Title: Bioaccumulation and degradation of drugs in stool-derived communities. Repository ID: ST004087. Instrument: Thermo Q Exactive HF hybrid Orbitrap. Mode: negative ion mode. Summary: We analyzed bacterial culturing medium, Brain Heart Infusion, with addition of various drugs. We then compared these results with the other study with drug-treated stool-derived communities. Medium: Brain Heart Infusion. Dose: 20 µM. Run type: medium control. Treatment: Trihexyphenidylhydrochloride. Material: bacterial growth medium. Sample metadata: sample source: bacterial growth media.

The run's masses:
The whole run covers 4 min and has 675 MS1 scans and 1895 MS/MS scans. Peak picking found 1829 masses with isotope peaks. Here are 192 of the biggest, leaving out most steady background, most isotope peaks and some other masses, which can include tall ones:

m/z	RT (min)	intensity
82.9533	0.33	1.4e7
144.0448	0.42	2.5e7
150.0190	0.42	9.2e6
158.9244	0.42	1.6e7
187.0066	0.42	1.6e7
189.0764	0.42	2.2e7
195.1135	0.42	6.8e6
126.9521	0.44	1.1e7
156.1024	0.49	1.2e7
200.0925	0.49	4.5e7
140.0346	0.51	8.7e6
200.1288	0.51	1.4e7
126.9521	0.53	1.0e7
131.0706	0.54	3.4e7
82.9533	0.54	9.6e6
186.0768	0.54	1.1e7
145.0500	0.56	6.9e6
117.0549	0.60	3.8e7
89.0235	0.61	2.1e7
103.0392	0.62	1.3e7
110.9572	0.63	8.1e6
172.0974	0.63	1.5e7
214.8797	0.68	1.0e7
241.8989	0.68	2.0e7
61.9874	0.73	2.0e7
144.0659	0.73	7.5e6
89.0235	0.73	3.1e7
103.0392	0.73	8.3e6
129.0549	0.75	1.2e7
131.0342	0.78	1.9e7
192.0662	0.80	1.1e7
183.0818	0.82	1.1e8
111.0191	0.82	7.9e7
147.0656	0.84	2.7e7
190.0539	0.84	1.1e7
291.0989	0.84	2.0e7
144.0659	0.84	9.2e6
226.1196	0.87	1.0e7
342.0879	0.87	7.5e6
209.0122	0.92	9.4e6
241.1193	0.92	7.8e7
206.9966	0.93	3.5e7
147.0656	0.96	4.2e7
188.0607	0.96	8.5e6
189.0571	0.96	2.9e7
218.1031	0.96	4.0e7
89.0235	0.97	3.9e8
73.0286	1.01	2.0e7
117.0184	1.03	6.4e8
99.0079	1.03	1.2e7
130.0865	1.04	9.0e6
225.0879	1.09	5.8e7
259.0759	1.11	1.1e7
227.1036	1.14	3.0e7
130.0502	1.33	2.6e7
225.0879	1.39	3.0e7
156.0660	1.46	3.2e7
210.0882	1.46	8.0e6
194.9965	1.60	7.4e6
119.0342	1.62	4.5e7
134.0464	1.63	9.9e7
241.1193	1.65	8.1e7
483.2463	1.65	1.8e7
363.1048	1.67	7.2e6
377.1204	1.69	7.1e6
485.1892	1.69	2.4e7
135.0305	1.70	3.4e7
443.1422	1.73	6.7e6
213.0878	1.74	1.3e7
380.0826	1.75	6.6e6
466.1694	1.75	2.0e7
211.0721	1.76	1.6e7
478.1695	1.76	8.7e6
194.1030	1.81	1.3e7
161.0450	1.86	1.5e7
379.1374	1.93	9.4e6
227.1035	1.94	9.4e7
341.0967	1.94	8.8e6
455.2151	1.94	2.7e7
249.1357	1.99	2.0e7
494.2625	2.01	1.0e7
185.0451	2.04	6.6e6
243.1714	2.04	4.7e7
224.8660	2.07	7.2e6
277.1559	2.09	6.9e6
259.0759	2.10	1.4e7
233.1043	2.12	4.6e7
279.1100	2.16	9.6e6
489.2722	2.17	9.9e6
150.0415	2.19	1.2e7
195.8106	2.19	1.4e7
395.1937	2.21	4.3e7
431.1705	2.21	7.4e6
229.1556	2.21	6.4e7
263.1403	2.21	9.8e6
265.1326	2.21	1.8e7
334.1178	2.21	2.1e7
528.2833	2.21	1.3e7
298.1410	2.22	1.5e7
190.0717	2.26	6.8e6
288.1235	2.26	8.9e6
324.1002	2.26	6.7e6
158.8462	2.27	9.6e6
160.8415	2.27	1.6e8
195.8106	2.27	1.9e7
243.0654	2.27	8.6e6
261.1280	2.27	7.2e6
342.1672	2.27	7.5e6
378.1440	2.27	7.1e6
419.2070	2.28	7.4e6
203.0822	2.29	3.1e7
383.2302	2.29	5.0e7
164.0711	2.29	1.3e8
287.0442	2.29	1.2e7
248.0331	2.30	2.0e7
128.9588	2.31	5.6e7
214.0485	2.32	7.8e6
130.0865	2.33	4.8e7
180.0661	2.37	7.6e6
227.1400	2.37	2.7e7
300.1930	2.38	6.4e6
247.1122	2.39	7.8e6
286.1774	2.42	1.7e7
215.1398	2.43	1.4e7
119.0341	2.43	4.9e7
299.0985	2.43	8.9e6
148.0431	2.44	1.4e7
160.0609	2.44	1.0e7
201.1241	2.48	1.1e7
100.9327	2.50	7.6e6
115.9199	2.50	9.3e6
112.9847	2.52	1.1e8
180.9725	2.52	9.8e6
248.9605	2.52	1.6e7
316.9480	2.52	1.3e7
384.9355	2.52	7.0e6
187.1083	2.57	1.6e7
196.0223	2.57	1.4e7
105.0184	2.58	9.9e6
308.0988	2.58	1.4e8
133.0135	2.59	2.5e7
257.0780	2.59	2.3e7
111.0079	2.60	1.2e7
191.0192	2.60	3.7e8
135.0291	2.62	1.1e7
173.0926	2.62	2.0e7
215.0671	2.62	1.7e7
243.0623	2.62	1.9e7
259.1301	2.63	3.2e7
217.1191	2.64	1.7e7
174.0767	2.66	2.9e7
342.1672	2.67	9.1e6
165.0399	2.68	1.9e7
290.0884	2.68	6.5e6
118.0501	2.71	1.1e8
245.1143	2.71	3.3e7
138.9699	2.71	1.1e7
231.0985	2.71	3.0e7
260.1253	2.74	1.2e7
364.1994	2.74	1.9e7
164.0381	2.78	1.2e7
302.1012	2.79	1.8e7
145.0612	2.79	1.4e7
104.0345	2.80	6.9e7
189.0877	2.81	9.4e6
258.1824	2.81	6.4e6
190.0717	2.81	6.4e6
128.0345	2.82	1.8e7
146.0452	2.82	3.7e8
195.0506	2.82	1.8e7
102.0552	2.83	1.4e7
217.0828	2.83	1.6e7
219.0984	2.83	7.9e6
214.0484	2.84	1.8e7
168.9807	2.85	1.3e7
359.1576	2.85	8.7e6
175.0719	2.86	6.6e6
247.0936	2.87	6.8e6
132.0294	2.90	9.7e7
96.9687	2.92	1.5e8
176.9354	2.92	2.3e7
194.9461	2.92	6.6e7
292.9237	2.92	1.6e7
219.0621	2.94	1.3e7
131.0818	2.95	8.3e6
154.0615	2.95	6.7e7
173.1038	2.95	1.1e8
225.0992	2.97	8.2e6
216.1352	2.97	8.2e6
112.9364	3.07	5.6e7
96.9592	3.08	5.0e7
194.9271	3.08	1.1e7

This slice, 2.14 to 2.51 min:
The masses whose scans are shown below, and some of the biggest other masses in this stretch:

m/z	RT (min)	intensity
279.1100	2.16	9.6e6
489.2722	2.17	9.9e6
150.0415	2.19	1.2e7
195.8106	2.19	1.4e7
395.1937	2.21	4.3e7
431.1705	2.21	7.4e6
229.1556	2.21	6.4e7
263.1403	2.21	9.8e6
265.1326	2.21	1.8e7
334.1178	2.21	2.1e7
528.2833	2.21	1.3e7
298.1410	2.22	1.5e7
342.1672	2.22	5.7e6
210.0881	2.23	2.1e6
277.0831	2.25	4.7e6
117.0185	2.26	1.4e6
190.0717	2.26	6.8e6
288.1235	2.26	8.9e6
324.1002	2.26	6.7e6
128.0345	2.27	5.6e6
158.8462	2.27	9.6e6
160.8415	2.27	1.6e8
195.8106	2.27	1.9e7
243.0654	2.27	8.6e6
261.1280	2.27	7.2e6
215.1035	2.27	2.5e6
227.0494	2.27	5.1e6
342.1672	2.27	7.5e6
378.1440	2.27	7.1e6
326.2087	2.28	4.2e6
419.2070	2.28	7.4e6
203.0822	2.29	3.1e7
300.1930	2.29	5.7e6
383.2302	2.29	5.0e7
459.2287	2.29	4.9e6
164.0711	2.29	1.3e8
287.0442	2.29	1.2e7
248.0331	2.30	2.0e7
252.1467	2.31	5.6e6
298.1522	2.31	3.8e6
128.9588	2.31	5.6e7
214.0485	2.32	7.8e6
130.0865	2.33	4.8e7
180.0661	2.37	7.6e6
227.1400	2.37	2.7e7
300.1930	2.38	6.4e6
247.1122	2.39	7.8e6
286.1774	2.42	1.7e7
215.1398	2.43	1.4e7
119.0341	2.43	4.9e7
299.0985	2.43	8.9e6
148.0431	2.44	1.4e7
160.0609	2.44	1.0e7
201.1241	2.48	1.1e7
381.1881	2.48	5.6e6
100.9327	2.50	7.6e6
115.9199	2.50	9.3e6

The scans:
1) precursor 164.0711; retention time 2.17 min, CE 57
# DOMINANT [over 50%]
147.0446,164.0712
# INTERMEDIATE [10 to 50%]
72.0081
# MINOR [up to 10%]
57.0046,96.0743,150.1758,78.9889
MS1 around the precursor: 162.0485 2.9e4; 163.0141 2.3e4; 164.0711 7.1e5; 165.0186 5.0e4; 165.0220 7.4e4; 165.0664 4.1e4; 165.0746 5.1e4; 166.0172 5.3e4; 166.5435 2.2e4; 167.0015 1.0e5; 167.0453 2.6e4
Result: Likely formula C9H11NO2 ([M-H]-, ion C9H10NO2-). (p = 0.78).
Fragment ions: 164.0712: precursor | 147.0446: C9H7O2- (NH3 lost) | 72.0081: C2H2NO2- (C7H8 lost)

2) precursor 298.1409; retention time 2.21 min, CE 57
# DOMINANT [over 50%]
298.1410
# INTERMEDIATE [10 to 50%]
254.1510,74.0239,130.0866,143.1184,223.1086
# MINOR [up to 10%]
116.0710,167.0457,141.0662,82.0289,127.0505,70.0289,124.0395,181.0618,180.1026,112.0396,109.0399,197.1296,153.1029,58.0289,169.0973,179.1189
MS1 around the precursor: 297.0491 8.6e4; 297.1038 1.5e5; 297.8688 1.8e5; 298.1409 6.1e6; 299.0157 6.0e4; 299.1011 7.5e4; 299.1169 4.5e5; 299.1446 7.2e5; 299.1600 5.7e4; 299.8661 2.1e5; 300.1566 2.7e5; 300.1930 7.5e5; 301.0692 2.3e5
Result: Composition C13H20N3O5-; not identified further. May be an in-source fragment. (p = 0.93).
Fragment ions: 298.1410: precursor | 254.1510: C12H20N3O3- (CO2 lost) | 223.1086: C11H15N2O3- (C2H5NO2 lost) | 197.1296: C10H17N2O2- | 181.0618: C8H9N2O3- | 180.1026: C10H14NO2- | 179.1189: C10H15N2O- | 169.0973: C8H13N2O2- | 167.0457: C7H7N2O3- | 153.1029: C8H13N2O- | 143.1184: C7H15N2O- | 141.0662: C6H9N2O2- | 130.0866: C6H12NO2- | 127.0505: C5H7N2O2- | 124.0395: C6H6NO2- | 116.0710: C5H10NO2- | 112.0396: C5H6NO2- | 109.0399: C5H5N2O- | 82.0289: C4H4NO- | 74.0239: C2H4NO2- | 70.0289: C3H4NO- | 58.0289: C2H4NO-

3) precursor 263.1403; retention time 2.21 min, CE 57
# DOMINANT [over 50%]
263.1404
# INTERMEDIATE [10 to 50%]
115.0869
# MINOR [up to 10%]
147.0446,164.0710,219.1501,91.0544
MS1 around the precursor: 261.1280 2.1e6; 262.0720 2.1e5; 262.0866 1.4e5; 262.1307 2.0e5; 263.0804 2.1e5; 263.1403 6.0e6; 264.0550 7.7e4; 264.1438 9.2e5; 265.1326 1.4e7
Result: Valylphenylalanine, C14H20N2O3, [M-H]-, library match (level 2). SMILES CC(C)C(N)C(=O)NC(Cc1ccccc1)C(=O)O No standard was run, so an isomer is possible. (Organic acids and derivatives / Carboxylic acids and derivatives).
Fragment ions: 263.1404: precursor | 219.1501: C13H19N2O- (CO2 lost) | 164.0710: C9H10NO2- (piece *NC(Cc1ccccc1)C(=O)O) | 147.0446: C9H7O2- (piece *C(Cc1ccccc1)C(=O)O) | 115.0869: C5H11N2O- (piece *NC(=O)C(N)C(C)C) | 91.0544: C7H7- (piece *Cc1ccccc1)

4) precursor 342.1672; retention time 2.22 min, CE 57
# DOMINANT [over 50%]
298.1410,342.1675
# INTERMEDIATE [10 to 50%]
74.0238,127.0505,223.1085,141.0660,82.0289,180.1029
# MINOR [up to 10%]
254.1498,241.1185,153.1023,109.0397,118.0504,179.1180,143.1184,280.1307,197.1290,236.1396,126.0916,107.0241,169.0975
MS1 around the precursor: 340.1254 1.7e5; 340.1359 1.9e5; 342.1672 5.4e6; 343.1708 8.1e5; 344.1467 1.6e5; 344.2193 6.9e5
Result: Likely formula C15H25N3O6 ([M-H]-, ion C15H24N3O6-). (p = 0.99).
Fragment ions: 342.1675: precursor | 298.1410: C13H20N3O5- (C2H4O lost) | 280.1307: C13H18N3O4- (C2H6O2 lost) | 254.1498: C12H20N3O3- (C3H4O3 lost) | 241.1185: C11H17N2O4- | 223.1085: C11H15N2O3- | 197.1290: C10H17N2O2- | 180.1029: C10H14NO2- | 179.1180: C10H15N2O- | 153.1023: C8H13N2O- | 143.1184: C7H15N2O- | 141.0660: C6H9N2O2- | 127.0505: C5H7N2O2- | 118.0504: C4H8NO3- | 109.0397: C5H5N2O- | 82.0289: C4H4NO- | 74.0238: C2H4NO2-
Possible structures for C15H25N3O6 [M-H]- (probability): CC(C)CC(NC(=O)C1CCC(=O)N1)C(=O)NC(C(=O)O)C(C)O (in silico): 6% | CCC(C)C(NC(=O)C1CCC(=O)N1)C(=O)NC(C(=O)O)C(C)O (in silico): 5% | not listed: 89%

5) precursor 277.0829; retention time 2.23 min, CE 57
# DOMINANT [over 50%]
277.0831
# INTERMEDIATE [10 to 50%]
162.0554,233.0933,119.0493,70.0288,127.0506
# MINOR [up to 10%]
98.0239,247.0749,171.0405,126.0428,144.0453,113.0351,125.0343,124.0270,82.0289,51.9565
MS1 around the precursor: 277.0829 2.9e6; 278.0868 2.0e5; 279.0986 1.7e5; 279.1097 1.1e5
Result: Likely formula C13H14N2O5 ([M-H]-, ion C13H13N2O5-). (p = 0.91). Class: Carboxylic acids and derivatives.
Fragment ions: 277.0831: precursor | 233.0933: C12H13N2O3- (CO2 lost) | 171.0405: C6H7N2O4- | 162.0554: C9H8NO2- | 144.0453: C9H6NO- | 127.0506: C5H7N2O2- | 125.0343: C5H5N2O2- | 119.0493: C8H7O- | 113.0351: C4H5N2O2- | 98.0239: C4H4NO2- | 82.0289: C4H4NO- | 70.0288: C3H4NO-
Possible structures for C13H14N2O5 [M-H]- (probability): O=C(O)CC1NC(=O)C(Cc2ccc(O)cc2)NC1=O (in silico): 18% | not listed: 82%

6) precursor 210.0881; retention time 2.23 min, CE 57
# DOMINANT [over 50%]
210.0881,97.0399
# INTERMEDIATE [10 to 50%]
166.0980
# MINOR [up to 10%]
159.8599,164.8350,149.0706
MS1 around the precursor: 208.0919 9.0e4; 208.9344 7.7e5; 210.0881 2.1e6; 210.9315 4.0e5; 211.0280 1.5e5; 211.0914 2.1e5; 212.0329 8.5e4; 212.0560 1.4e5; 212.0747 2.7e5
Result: Likely formula C9H13N3O3 ([M-H]-, ion C9H12N3O3-). (p = 0.98).
Fragment ions: 210.0881: precursor | 166.0980: C8H12N3O- (CO2 lost) | 149.0706: C8H9N2O- (CH3NO2 lost) | 97.0399: C4H5N2O-

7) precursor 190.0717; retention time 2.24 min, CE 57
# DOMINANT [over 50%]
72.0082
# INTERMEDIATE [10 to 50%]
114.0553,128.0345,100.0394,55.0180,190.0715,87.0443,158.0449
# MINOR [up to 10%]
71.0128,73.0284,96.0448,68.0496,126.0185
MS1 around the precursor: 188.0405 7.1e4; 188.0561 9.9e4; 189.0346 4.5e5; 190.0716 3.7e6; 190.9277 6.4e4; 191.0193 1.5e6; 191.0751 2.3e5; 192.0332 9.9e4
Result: Likely formula C7H13NO5 ([M-H]-, ion C7H12NO5-). (p = 0.99). Class: Carboxylic acids and derivatives.
Fragment ions: 190.0715: precursor | 158.0449: C6H8NO4- (CH4O lost) | 128.0345: C5H6NO3- (C2H6O2 lost) | 114.0553: C5H8NO2- (C2H4O3 lost) | 100.0394: C4H6NO2- (C3H6O3 lost) | 96.0448: C5H6NO- (C2H6O4 lost) | 87.0443: C4H7O2- | 73.0284: C3H5O2- | 72.0082: C2H2NO2- | 71.0128: C3H3O2- | 68.0496: C4H6N- | 55.0180: C3H3O-
Possible structures for C7H13NO5 [M-H]- (probability): COC(=O)C(C)NC(CO)C(=O)O (in silico): 7% | COC(=O)C(CO)NC(C)C(=O)O (in silico): 3% | not listed: 90%

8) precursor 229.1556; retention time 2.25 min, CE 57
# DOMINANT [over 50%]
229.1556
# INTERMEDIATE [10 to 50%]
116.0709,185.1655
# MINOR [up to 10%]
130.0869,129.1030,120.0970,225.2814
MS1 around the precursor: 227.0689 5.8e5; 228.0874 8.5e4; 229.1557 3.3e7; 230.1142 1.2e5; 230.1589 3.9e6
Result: Likely formula C11H22N2O3 ([M-H]-, ion C11H21N2O3-). (p = 0.99). Class: Carboxylic acids and derivatives.
Fragment ions: 229.1556: precursor | 185.1655: C10H21N2O- (CO2 lost) | 130.0869: C6H12NO2- (C5H9NO lost) | 129.1030: C6H13N2O- | 116.0709: C5H10NO2-
Possible structures for C11H22N2O3 [M-H]- (probability): Leucylvaline, CC(C)CC(N)C(=O)NC(C(=O)O)C(C)C: 27% | H-Ile-Val-OH, CCC(C)C(N)C(=O)NC(C(=O)O)C(C)C: 12% | not listed: 61%

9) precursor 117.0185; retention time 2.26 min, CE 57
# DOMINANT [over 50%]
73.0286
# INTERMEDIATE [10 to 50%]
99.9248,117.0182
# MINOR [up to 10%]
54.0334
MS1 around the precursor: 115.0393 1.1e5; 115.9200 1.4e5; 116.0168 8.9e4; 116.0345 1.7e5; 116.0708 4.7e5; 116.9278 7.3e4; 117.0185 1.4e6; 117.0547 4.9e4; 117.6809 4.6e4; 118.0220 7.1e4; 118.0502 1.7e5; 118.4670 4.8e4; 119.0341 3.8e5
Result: Likely formula C4H6O4 ([M-H]-, ion C4H5O4-). (p = 0.92).
Fragment ions: 117.0182: precursor | 73.0286: C3H5O2- (CO2 lost)
Possible structures for C4H6O4 [M-H]- (probability): Succinic acid, O=C(O)CCC(=O)O: 36% | Methylmalonic acid, CC(C(=O)O)C(=O)O: 6% | 3-hydroxy-3-methoxyprop-2-enoic acid, COC(O)=CC(=O)O: 5% | CC(O)C(=O)C(=O)O: 4% | not listed: 49%

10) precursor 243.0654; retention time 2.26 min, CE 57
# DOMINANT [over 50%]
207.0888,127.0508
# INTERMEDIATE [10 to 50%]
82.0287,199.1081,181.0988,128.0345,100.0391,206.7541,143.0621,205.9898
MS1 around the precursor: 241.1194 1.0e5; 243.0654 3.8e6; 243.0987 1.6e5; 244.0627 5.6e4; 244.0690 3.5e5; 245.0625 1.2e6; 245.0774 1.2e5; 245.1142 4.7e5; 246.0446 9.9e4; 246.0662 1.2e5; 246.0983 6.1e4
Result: Likely formula C9H12N4O2 ([M+Cl]-, ion C9H12ClN4O2-). (p = 0.91). Class: Carboxylic acids and derivatives. This ion alone may not settle the call.
Fragment ions: 207.0888: C9H11N4O2- (HCl lost) | 127.0508: C5H7N2O2- | 100.0391: C4H6NO2- | 82.0287: C4H4NO-

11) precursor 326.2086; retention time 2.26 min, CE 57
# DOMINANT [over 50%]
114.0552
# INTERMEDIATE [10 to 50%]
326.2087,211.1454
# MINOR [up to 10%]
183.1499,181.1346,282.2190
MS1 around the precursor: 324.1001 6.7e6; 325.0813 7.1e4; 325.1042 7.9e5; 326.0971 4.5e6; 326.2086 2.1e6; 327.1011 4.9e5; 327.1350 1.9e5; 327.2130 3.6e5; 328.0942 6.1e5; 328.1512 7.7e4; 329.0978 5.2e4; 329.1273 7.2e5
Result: Likely formula C16H29N3O4 ([M-H]-, ion C16H28N3O4-). (p = 0.99). Class: Carboxylic acids and derivatives.
Fragment ions: 326.2087: precursor | 282.2190: C15H28N3O2- (CO2 lost) | 211.1454: C11H19N2O2- | 183.1499: C10H19N2O- | 181.1346: C10H17N2O- | 114.0552: C5H8NO2-

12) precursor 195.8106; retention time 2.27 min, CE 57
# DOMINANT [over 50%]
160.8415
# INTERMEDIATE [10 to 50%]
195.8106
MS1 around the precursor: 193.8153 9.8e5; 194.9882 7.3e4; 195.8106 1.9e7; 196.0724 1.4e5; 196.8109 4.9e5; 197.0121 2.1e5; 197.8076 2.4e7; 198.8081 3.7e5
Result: Reads as inorganic or metal-containing ion. (p = 0.80)

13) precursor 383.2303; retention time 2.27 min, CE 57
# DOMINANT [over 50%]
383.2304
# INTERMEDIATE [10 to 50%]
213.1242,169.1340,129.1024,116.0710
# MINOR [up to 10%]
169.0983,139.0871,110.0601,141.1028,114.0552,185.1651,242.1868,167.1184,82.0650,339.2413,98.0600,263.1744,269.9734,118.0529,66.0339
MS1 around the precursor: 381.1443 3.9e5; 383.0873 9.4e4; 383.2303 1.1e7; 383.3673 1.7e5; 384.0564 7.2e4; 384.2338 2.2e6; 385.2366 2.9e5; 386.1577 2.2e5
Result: Composition C18H31N4O5-; not identified further. (p = 0.99). Class: Polypeptides.
Fragment ions: 383.2304: precursor | 339.2413: C17H31N4O3- (CO2 lost) | 263.1744: C15H23N2O2- | 242.1868: C12H24N3O2- | 213.1242: C10H17N2O3- | 185.1651: C10H21N2O- | 169.1340: C9H17N2O- | 169.0983: C8H13N2O2- | 167.1184: C9H15N2O- | 141.1028: C7H13N2O- | 139.0871: C7H11N2O- | 129.1024: C6H13N2O- | 116.0710: C5H10NO2- | 114.0552: C5H8NO2- | 110.0601: C6H8NO- | 98.0600: C5H8NO- | 82.0650: C5H8N-

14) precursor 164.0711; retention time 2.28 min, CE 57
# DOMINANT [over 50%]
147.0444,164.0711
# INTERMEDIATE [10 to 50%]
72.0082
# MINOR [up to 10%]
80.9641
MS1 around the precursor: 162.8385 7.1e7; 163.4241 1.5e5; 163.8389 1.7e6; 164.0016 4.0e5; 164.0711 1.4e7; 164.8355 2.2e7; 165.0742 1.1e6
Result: Composition C9H10NO2-; not identified further. (p = 1.00). Class: Carboxylic acids and derivatives.
Fragment ions: 164.0711: precursor | 147.0444: C9H7O2- (NH3 lost) | 72.0082: C2H2NO2- (C7H8 lost)

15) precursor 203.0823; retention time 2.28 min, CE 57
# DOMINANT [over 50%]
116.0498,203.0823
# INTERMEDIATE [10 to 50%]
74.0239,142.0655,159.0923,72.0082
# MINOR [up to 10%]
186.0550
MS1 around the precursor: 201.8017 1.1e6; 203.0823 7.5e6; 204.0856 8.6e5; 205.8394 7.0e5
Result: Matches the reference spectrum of Tryptophan. Formula C11H12N2O2, ion [M-H]-, structure NC(Cc1c[nH]c2ccccc12)C(=O)O. Belongs to Organoheterocyclic compounds > Indoles and derivatives.
Fragment ions: 203.0823: precursor | 186.0550: C11H8NO2- (NH3 lost) | 159.0923: C10H11N2- (CO2 lost) | 142.0655: C10H8N- (CH3NO2 lost) | 116.0498: C8H6N- (piece *c1c[nH]c2ccccc12) | 74.0239: C2H4NO2- glycinate | 72.0082: C2H2NO2-

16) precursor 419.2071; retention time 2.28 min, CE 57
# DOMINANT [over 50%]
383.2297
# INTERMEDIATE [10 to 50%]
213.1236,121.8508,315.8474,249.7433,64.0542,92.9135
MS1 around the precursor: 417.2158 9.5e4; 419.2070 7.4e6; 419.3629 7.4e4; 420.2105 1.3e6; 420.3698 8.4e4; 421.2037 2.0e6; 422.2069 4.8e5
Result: Likely formula C18H32N4O5 ([M+Cl]-, ion C18H32ClN4O5-). (p = 0.92). Class: Polypeptides. This ion alone may not settle the call.
Fragment ions: 383.2297: C18H31N4O5- (HCl lost) | 213.1236: C10H17N2O3-

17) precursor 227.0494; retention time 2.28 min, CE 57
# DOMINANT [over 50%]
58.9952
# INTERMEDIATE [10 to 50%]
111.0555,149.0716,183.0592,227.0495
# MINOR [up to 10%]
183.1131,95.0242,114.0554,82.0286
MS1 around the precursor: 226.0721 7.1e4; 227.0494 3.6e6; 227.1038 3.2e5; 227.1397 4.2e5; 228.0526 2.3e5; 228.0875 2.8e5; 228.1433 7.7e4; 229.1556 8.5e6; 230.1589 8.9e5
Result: Likely formula C9H12N2O3S ([M-H]-, ion C9H11N2O3S-). (p = 0.98).
Fragment ions: 227.0495: precursor | 183.0592: C8H11N2OS- (CO2 lost) | 149.0716: C8H9N2O- (CH2O2S lost) | 114.0554: C5H8NO2- | 111.0555: C5H7N2O- | 95.0242: C4H3N2O- | 58.9952: C2H3S-

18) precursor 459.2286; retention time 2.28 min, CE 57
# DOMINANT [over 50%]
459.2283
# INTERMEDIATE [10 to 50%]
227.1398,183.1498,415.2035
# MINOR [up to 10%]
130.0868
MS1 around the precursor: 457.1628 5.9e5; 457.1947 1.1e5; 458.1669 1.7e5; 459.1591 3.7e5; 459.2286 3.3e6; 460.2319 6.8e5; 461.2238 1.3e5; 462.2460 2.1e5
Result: Likely formula C20H36N4O6S ([M-H]-, ion C20H35N4O6S-). (p = 0.92). Class: Carboxylic acids and derivatives.
Fragment ions: 459.2283: precursor | 415.2035: C18H31N4O5S- (C2H4O lost) | 227.1398: C11H19N2O3- | 183.1498: C10H19N2O- | 130.0868: C6H12NO2-

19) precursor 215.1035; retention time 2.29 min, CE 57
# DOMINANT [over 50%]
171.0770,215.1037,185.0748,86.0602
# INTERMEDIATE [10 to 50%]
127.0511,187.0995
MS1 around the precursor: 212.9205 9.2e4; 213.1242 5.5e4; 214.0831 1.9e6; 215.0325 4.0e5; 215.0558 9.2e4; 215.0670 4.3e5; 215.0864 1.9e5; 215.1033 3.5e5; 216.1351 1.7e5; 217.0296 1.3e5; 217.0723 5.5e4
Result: Ion formula probably C9H15N2O4-. (p = 0.67) The spectrum may be mixed.
Fragment ions: 215.1037: precursor | 171.0770: C7H11N2O3- (C2H4O lost) | 127.0511: C5H7N2O2- (C4H8O2 lost) | 86.0602: C4H8NO-
Possible structures for C9H16N2O4 [M-H]- (probability): prolylthreonine, CC(O)C(NC(=O)C1CCCN1)C(=O)O: 26% | butyrylglutamine, CCCC(=O)NC(CCC(N)=O)C(=O)O: 4% | not listed: 70%

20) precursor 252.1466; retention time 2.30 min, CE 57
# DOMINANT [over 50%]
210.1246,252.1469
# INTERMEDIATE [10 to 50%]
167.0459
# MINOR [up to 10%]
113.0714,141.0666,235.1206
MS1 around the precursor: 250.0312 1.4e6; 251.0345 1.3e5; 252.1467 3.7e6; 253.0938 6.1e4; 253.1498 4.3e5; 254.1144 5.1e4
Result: [M-H]- of C11H19N5O2; a weak lead is Verpacamide A, NC(N)=NCCCC1NC(=O)C2CCCN2C1=O or something close to it. (p = 0.62). Class: Carboxylic acids and derivatives.
Fragment ions: 252.1469: precursor | 235.1206: C11H15N4O2- (NH3 lost) | 210.1246: C10H16N3O2- (CH2N2 lost) | 141.0666: C6H9N2O2- | 113.0714: C5H9N2O-

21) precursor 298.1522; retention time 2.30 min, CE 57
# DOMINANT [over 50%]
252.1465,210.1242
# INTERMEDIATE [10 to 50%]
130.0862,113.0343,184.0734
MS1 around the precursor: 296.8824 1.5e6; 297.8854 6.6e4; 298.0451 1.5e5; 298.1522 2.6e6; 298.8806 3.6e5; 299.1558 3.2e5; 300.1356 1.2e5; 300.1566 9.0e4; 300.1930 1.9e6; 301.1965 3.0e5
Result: Comes out with scan 20, and together they fit one molecule, C11H19N5O2, as [M-H]- there and [M+HCOO]- here. That would make the ion C12H20N5O4-.
Fragment ions: 252.1465: C11H18N5O2- (CH2O2 lost) | 210.1242: C10H16N3O2- (C2H4N2O2 lost) | 130.0862: C6H12NO2- | 113.0343: C4H5N2O2-

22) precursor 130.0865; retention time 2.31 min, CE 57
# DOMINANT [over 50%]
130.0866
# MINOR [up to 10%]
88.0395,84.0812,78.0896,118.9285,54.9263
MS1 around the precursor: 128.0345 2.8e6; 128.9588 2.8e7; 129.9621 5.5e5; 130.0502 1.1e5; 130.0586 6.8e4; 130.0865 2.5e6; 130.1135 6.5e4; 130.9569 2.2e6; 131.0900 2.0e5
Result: Composition C6H12NO2-; not identified further.

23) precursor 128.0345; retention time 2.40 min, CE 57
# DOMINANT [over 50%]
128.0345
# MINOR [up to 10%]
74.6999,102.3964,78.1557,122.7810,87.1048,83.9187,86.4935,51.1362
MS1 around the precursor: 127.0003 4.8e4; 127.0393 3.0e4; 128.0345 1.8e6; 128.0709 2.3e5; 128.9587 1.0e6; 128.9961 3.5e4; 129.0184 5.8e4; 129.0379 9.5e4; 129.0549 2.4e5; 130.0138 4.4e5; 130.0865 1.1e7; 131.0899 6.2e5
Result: Appears at about the same time as scan 7, which has this ion among its fragments, so it may be a piece broken off in the ion source. From this scan alone: Ion formula probably C5H6NO3-. This scan alone may not settle the call.

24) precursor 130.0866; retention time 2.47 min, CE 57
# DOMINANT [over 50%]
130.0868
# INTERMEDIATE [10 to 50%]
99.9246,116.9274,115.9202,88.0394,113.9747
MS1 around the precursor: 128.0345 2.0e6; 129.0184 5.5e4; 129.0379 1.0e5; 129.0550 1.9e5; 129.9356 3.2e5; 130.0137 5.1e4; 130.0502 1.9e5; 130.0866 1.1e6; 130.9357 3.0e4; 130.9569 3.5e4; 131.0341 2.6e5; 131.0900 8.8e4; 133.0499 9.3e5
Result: Ion formula probably C6H12NO2-. This scan alone may not settle the call.

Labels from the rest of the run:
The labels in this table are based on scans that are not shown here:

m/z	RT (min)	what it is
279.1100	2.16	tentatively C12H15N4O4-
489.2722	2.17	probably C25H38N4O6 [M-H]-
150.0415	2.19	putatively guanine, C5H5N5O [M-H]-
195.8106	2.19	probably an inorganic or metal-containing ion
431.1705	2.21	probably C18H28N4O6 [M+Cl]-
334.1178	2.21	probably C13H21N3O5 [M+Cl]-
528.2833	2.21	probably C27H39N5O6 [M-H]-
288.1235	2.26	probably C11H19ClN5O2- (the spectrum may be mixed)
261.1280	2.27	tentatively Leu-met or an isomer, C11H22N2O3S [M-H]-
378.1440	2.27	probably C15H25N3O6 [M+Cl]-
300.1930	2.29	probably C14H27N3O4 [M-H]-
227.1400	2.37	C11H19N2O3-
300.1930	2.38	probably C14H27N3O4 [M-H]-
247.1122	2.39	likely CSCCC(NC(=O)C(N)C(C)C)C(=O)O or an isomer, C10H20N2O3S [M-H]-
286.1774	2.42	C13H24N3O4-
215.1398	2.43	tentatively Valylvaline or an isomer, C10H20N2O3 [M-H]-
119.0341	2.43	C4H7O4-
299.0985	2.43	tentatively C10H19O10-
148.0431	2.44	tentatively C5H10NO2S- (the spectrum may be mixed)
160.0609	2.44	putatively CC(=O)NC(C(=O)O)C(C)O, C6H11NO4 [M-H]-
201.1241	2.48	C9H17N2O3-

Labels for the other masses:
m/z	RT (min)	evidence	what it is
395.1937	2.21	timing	probably [M-H]- of the molecule that gives 431.1705 (C18H28N4O6)
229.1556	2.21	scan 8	probably C11H22N2O3 [M-H]-
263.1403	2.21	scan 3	putatively Valylphenylalanine, C14H20N2O3 [M-H]-
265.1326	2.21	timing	probably [M+Cl]- of the molecule that gives 229.1556 (C11H22N2O3)
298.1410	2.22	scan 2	C13H20N3O5-
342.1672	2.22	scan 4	probably C15H25N3O6 [M-H]-
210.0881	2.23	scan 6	probably C9H13N3O3 [M-H]-
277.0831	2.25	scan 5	probably C13H14N2O5 [M-H]-
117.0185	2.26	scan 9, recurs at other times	probably C4H6O4 [M-H]- (perhaps background, or a peak's tail)
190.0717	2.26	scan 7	probably C7H13NO5 [M-H]-
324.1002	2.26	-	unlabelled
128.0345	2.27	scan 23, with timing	C5H6NO3-, probably an in-source fragment of the molecule that gives 243.0654 (C9H12N4O2)
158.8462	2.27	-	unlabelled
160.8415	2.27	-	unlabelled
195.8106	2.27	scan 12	probably an inorganic or metal-containing ion
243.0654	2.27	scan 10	probably C9H12N4O2 [M+Cl]-
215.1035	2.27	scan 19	tentatively C9H15N2O4- (the spectrum may be mixed)
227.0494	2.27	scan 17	probably C9H12N2O3S [M-H]-
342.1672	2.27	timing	probably [M-H]- of the molecule that gives 378.1440 (C15H25N3O6)
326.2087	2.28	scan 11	probably C16H29N3O4 [M-H]-
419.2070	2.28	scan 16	probably C18H32N4O5 [M+Cl]-
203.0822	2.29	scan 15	putatively Tryptophan, C11H12N2O2 [M-H]-
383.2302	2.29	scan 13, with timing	probably [M-H]- of the molecule that gives 419.2070 (C18H32N4O5)
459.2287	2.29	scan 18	probably C20H36N4O6S [M-H]-
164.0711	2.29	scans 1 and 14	probably C9H11NO2 [M-H]-
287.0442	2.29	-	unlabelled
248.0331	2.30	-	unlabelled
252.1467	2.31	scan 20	tentatively Verpacamide A or an isomer, C11H19N5O2 [M-H]-
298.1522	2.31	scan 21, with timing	probably [M+HCOO]- of the molecule that gives 252.1467 (tentatively Verpacamide A or an isomer)
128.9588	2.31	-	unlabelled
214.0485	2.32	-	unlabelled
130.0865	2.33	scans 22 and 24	probably C6H12NO2-
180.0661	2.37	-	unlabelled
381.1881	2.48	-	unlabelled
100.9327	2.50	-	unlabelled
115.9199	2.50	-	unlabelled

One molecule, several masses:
- At 2.21 min, 2 masses probably come from one molecule, C18H28N4O6: 431.1705 [M+Cl]- and 395.1937 [M-H]-.
- At 2.21 min, 2 masses probably come from one molecule, C11H22N2O3: 229.1556 [M-H]- and 265.1326 [M+Cl]-.
- At 2.27 min, 2 masses probably come from one molecule, C9H12N4O2: 243.0654 [M+Cl]- and 128.0345 fragment.
- At 2.27 min, 2 masses probably come from one molecule, C15H25N3O6: 378.1440 [M+Cl]- and 342.1672 [M-H]-.
- At 2.28 min, 2 masses probably come from one molecule, C18H32N4O5: 419.2070 [M+Cl]- and 383.2302 [M-H]-.
- At 2.31 min, 2 masses probably come from one molecule, tentatively Verpacamide A or an isomer (C11H19N5O2): 252.1467 [M-H]- and 298.1522 [M+HCOO]-.